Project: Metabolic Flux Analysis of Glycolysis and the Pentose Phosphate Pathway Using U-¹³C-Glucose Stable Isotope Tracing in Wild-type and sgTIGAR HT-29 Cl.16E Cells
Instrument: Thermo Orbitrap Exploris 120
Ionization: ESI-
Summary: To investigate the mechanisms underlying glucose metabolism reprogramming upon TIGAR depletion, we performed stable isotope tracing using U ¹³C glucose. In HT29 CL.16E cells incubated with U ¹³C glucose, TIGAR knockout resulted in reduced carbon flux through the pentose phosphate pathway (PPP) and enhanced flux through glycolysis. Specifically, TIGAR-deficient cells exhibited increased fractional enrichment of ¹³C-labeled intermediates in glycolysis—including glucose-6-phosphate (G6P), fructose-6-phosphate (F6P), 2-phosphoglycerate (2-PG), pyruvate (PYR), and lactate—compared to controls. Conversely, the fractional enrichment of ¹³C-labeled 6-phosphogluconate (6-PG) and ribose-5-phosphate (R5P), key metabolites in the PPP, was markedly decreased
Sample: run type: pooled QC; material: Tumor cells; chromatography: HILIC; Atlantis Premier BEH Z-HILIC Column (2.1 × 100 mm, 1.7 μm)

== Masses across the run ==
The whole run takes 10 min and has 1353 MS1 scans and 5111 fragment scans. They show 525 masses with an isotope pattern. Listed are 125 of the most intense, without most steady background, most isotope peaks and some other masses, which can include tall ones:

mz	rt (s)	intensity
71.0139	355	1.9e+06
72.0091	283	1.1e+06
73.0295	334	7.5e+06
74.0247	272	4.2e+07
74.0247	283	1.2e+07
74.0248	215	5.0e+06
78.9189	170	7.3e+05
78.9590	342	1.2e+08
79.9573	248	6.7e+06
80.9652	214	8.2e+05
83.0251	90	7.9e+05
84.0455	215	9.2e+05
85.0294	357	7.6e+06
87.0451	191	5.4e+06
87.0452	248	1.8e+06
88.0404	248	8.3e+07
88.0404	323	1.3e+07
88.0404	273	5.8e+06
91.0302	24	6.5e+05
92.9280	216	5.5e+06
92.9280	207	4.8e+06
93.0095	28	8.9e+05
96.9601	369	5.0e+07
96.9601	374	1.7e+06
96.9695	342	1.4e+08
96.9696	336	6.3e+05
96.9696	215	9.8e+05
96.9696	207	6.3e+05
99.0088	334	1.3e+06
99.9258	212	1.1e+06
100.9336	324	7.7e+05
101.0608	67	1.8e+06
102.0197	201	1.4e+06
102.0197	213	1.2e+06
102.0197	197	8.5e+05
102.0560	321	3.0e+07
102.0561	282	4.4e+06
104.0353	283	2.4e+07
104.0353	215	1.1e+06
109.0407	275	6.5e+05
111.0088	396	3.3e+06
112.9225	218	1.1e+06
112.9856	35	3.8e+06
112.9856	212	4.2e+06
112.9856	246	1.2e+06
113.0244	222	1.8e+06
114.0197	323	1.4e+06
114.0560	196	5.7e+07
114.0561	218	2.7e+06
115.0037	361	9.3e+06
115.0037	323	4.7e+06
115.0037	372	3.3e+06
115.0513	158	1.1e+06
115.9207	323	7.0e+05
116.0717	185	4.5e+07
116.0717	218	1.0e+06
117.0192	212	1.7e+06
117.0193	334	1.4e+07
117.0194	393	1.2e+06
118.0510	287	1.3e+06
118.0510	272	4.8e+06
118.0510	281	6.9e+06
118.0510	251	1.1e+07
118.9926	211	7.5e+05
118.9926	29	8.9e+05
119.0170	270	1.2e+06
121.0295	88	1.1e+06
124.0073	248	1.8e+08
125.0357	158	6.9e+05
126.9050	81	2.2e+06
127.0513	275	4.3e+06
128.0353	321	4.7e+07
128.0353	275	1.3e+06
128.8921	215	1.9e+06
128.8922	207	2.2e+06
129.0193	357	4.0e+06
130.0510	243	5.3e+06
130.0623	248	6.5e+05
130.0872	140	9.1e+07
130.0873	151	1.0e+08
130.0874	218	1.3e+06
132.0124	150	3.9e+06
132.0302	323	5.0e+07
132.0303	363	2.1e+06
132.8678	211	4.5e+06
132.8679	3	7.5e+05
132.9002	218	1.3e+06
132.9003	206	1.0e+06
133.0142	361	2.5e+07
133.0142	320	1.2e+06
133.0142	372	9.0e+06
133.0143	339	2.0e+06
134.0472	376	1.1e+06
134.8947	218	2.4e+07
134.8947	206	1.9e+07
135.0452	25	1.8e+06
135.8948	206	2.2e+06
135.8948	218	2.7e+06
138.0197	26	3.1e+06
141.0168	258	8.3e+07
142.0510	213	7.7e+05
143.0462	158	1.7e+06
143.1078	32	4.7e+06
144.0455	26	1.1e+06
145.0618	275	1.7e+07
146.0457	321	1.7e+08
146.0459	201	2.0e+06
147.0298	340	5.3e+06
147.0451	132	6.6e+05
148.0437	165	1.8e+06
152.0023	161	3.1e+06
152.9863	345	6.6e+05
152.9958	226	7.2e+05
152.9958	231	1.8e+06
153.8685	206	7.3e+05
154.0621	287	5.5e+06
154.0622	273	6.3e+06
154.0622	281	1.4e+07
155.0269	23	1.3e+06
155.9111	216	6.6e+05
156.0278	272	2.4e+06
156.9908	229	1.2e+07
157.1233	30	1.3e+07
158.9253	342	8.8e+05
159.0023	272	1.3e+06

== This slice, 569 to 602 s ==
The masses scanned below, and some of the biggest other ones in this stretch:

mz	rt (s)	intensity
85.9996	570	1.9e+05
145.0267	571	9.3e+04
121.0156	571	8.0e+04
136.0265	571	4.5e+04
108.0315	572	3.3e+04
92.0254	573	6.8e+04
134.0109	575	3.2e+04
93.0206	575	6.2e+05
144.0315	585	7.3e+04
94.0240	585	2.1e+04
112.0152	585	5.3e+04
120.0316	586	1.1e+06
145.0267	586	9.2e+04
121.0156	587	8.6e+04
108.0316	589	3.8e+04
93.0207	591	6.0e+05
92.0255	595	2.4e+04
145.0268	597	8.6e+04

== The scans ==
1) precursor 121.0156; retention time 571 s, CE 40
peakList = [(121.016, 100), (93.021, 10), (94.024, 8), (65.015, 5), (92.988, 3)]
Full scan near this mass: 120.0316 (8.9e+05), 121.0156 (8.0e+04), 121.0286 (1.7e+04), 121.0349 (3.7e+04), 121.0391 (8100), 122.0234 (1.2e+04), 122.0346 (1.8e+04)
Tentative composition C4HN4O-.
Chance of each structure for C4H2N4O [M-H]-: 6% O=C1N=Nc2nc[nH]c21 (in silico); 4% OC1=NN=C2C=NN=C12 (in silico); 90% something else
Peak assignments: 65.015: C3HN2- loss of CN2O; 121.016: C4HN4O- precursor

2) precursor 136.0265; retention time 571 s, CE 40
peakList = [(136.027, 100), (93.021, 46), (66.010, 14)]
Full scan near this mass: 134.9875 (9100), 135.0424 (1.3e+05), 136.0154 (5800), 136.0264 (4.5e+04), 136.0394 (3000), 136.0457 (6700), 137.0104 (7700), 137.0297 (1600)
Ion C4H2N5O-, likely [M-H]- of C4H3N5O; structure open.

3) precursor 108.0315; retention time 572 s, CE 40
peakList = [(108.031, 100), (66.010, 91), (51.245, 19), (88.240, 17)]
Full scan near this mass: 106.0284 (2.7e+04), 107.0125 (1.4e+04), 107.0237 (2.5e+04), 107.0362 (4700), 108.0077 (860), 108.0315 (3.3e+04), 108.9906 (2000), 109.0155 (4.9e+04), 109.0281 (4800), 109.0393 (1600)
Composition C3H2N5-; not identified further. Possibly formed in the source.

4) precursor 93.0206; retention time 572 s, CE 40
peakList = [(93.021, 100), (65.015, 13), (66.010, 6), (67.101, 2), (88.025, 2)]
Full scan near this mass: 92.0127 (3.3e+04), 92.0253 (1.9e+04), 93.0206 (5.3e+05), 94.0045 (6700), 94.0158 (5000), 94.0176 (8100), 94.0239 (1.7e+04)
Ion C3HN4-, likely [M-H]- of C3H2N4; structure open.

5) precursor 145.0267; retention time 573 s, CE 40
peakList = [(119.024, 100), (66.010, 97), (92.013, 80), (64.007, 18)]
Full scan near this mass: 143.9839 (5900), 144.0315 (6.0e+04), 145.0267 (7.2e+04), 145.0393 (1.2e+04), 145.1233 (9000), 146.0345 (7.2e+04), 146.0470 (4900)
Ion C5HN6-, likely [M-H]- of C5H2N6; structure open. This scan alone may not settle the call.
Chance of each structure for C5H2N6 [M-H]-: 8% cyano-[(dicyanoamino)methyl]cyanamide, N#CN(C#N)CN(C#N)C#N; 8% 6-amino-1,3,5-triazine-2,4-dicarbonitrile, N#Cc1nc(N)nc(C#N)n1; 3% cyano(1,3,5-triazin-2-yl)cyanamide, N#CN(C#N)c1ncncn1; 81% something else
Peak assignments: 64.007: C3N2-•

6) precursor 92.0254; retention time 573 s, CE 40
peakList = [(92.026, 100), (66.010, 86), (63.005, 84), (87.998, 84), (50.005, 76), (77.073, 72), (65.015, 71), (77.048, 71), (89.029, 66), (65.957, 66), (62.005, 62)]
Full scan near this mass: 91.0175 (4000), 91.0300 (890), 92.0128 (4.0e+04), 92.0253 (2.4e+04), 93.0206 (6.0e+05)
Tentative composition C4H2N3-. Much of the strong signal is not assigned to this ion. The spectrum may be mixed.

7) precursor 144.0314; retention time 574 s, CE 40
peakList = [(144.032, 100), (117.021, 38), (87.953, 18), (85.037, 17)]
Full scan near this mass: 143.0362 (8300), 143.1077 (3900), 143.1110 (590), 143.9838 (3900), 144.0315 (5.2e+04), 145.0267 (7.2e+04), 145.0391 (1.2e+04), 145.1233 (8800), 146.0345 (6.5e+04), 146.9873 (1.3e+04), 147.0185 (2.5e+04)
Ion C6H2N5-, likely [M-H]- of C6H3N5; structure open.
Chance of each structure for C6H3N5 [M-H]-: 12% 7H-purine-6-carbonitrile, N#Cc1ncnc2nc[nH]c12; 88% something else

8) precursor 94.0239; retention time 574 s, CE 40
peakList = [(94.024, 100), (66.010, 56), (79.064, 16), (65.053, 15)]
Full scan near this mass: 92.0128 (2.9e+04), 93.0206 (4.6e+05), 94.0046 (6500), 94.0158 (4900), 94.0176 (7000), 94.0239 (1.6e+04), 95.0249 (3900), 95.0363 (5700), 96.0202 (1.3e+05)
Ion C3HN4-, likely [M-H]- of C3H2N4; structure open. The selected precursor is its M+1 isotope peak. The spectrum may be mixed.

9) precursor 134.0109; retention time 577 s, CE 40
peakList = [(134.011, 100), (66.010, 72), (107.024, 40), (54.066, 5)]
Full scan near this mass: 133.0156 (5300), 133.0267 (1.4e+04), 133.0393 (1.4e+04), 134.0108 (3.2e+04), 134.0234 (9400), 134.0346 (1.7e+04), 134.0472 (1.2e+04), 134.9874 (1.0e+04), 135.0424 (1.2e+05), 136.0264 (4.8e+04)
Tentative composition C4N5O-. The spectrum may be mixed.

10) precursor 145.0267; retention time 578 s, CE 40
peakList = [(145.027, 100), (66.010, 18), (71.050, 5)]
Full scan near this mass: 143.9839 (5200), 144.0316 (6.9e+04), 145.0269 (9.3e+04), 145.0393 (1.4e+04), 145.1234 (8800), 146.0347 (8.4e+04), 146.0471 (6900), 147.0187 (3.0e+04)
Composition C5HN6-; not identified further. This scan alone may not settle the call.

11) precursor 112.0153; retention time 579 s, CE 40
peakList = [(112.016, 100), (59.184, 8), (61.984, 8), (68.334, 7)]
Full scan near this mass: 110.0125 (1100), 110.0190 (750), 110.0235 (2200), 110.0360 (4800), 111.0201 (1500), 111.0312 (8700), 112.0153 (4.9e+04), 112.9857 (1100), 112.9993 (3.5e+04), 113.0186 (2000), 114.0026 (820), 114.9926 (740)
Composition C3H2N3O2-; not identified further. This scan alone may not settle the call.

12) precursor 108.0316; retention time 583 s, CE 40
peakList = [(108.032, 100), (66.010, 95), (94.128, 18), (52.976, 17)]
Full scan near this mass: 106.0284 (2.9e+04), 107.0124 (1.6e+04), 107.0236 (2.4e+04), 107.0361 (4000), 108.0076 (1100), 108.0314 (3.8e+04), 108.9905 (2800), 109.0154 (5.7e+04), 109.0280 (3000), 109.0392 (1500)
Ion C3H2N5-, likely [M-H]- of C3H3N5; structure open.

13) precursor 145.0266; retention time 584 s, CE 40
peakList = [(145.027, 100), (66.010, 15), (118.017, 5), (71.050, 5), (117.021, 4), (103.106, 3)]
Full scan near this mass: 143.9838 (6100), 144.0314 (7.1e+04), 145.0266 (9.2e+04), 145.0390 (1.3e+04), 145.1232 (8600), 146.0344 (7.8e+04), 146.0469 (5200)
Ion C5HN6-, likely [M-H]- of C5H2N6; structure open.

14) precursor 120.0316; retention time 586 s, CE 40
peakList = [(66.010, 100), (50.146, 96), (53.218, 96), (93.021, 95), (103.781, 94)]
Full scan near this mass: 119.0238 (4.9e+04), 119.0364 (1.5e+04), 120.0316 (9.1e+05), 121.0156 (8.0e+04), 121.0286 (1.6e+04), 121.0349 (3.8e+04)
Ion C4H2N5-, likely [M-H]- of C4H3N5; structure open. Much of the strong signal is not assigned to this ion.

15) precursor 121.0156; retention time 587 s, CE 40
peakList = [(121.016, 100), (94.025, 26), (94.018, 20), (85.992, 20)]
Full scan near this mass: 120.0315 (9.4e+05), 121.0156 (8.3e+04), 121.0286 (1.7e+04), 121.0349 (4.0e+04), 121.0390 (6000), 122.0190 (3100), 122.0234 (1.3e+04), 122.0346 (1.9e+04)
Tentative composition C4HN4O-. This scan alone may not settle the call.

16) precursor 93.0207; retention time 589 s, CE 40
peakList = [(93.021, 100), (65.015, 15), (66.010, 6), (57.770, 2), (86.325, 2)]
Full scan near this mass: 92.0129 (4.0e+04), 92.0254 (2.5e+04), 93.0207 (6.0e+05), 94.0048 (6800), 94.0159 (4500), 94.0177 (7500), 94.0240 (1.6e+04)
Ion C3HN4-, likely [M-H]- of C3H2N4; structure open.

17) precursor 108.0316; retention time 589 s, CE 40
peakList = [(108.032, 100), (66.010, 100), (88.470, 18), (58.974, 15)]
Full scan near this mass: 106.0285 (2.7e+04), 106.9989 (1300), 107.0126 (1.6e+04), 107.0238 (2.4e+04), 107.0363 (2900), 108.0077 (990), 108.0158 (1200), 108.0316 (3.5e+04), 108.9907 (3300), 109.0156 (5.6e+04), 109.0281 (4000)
Ion C3H2N5-, likely [M-H]- of C3H3N5; structure open. This scan alone may not settle the call.

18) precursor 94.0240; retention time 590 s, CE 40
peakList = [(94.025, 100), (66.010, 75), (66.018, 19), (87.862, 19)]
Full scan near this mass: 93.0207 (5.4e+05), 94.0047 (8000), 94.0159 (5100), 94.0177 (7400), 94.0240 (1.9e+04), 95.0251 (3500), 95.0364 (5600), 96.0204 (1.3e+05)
Ion C3HN4-, likely [M-H]- of C3H2N4; structure open. The selected precursor is its M+1 isotope peak. The spectrum may be mixed.

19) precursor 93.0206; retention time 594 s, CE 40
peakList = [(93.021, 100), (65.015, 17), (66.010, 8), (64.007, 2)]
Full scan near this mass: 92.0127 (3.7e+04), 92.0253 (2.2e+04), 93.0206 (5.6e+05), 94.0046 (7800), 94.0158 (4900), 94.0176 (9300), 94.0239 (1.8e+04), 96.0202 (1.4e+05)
Ion C3HN4-, likely [M-H]- of C3H2N4; structure open.

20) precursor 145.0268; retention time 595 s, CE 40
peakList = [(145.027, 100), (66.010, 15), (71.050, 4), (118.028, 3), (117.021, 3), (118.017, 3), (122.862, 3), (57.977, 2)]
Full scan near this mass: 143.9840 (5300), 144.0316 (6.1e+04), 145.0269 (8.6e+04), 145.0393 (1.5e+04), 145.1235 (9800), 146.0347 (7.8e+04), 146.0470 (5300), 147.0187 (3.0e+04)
Ion C5HN6-, likely [M-H]- of C5H2N6; structure open.

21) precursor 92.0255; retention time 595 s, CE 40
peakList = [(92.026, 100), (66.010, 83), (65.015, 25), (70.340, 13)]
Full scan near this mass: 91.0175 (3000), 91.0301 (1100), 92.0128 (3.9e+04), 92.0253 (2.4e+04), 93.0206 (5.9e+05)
Ion C4H2N3-, likely [M-H]- of C4H3N3; structure open. The spectrum may be mixed.
Peak assignments: 65.015: C3HN2- loss of HCN; 92.026: C4H2N3- precursor

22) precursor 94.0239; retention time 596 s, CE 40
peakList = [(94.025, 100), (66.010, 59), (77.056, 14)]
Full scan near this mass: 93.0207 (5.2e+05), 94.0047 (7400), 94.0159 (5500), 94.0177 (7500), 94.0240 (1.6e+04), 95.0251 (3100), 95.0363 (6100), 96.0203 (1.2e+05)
Ion C3HN4-, likely [M-H]- of C3H2N4; structure open. The selected precursor is its M+1 isotope peak. The spectrum may be mixed.

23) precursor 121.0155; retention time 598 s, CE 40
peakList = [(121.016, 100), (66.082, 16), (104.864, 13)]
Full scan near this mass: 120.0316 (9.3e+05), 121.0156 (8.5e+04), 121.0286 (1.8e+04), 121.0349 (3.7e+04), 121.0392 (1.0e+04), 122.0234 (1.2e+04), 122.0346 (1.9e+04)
Tentative composition C4HN4O-. This scan alone may not settle the call.

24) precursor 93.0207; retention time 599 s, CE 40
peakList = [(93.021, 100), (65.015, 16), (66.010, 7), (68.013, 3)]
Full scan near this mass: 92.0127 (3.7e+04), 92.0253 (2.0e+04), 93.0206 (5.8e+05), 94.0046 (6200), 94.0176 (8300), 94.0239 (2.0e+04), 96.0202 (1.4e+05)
Ion C3HN4-, likely [M-H]- of C3H2N4; structure open.

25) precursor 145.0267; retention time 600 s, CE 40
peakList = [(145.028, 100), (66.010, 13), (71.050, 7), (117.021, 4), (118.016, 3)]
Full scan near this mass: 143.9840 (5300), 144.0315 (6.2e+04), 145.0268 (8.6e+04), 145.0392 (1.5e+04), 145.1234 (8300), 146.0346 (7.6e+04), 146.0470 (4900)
Ion C5HN6-, likely [M-H]- of C5H2N6; structure open.

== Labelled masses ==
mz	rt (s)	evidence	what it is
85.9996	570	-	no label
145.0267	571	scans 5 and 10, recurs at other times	probably C5H2N6 [M-H]- (perhaps background, or a peak's tail)
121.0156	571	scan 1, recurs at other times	tentatively C4HN4O- (perhaps background, or a peak's tail)
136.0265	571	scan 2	probably C4H3N5O [M-H]-
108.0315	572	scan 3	probably C3H2N5-
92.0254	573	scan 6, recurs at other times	tentatively C4H2N3- (the spectrum may be mixed) (perhaps background, or a peak's tail)
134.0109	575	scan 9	tentatively C4N5O- (the spectrum may be mixed)
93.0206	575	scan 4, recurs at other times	probably C3H2N4 [M-H]- (perhaps background, or a peak's tail)
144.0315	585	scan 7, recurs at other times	probably C6H3N5 [M-H]- (perhaps background, or a peak's tail)
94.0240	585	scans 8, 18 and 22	perhaps an isotope peak of C3HN4-
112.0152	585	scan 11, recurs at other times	probably C3H2N3O2- (perhaps background, or a peak's tail)
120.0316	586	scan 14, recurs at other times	probably C4H3N5 [M-H]- (the spectrum may be mixed) (perhaps background, or a peak's tail)
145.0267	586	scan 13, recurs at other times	probably C5H2N6 [M-H]- (perhaps background, or a peak's tail)
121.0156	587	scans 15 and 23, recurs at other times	tentatively C4HN4O- (perhaps background, or a peak's tail)
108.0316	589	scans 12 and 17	probably C3H3N5 [M-H]-
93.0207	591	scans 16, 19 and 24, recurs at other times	probably C3H2N4 [M-H]- (perhaps background, or a peak's tail)
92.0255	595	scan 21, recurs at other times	probably C4H3N3 [M-H]- (the spectrum may be mixed) (perhaps background, or a peak's tail)
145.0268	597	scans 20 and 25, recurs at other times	probably C5H2N6 [M-H]- (perhaps background, or a peak's tail)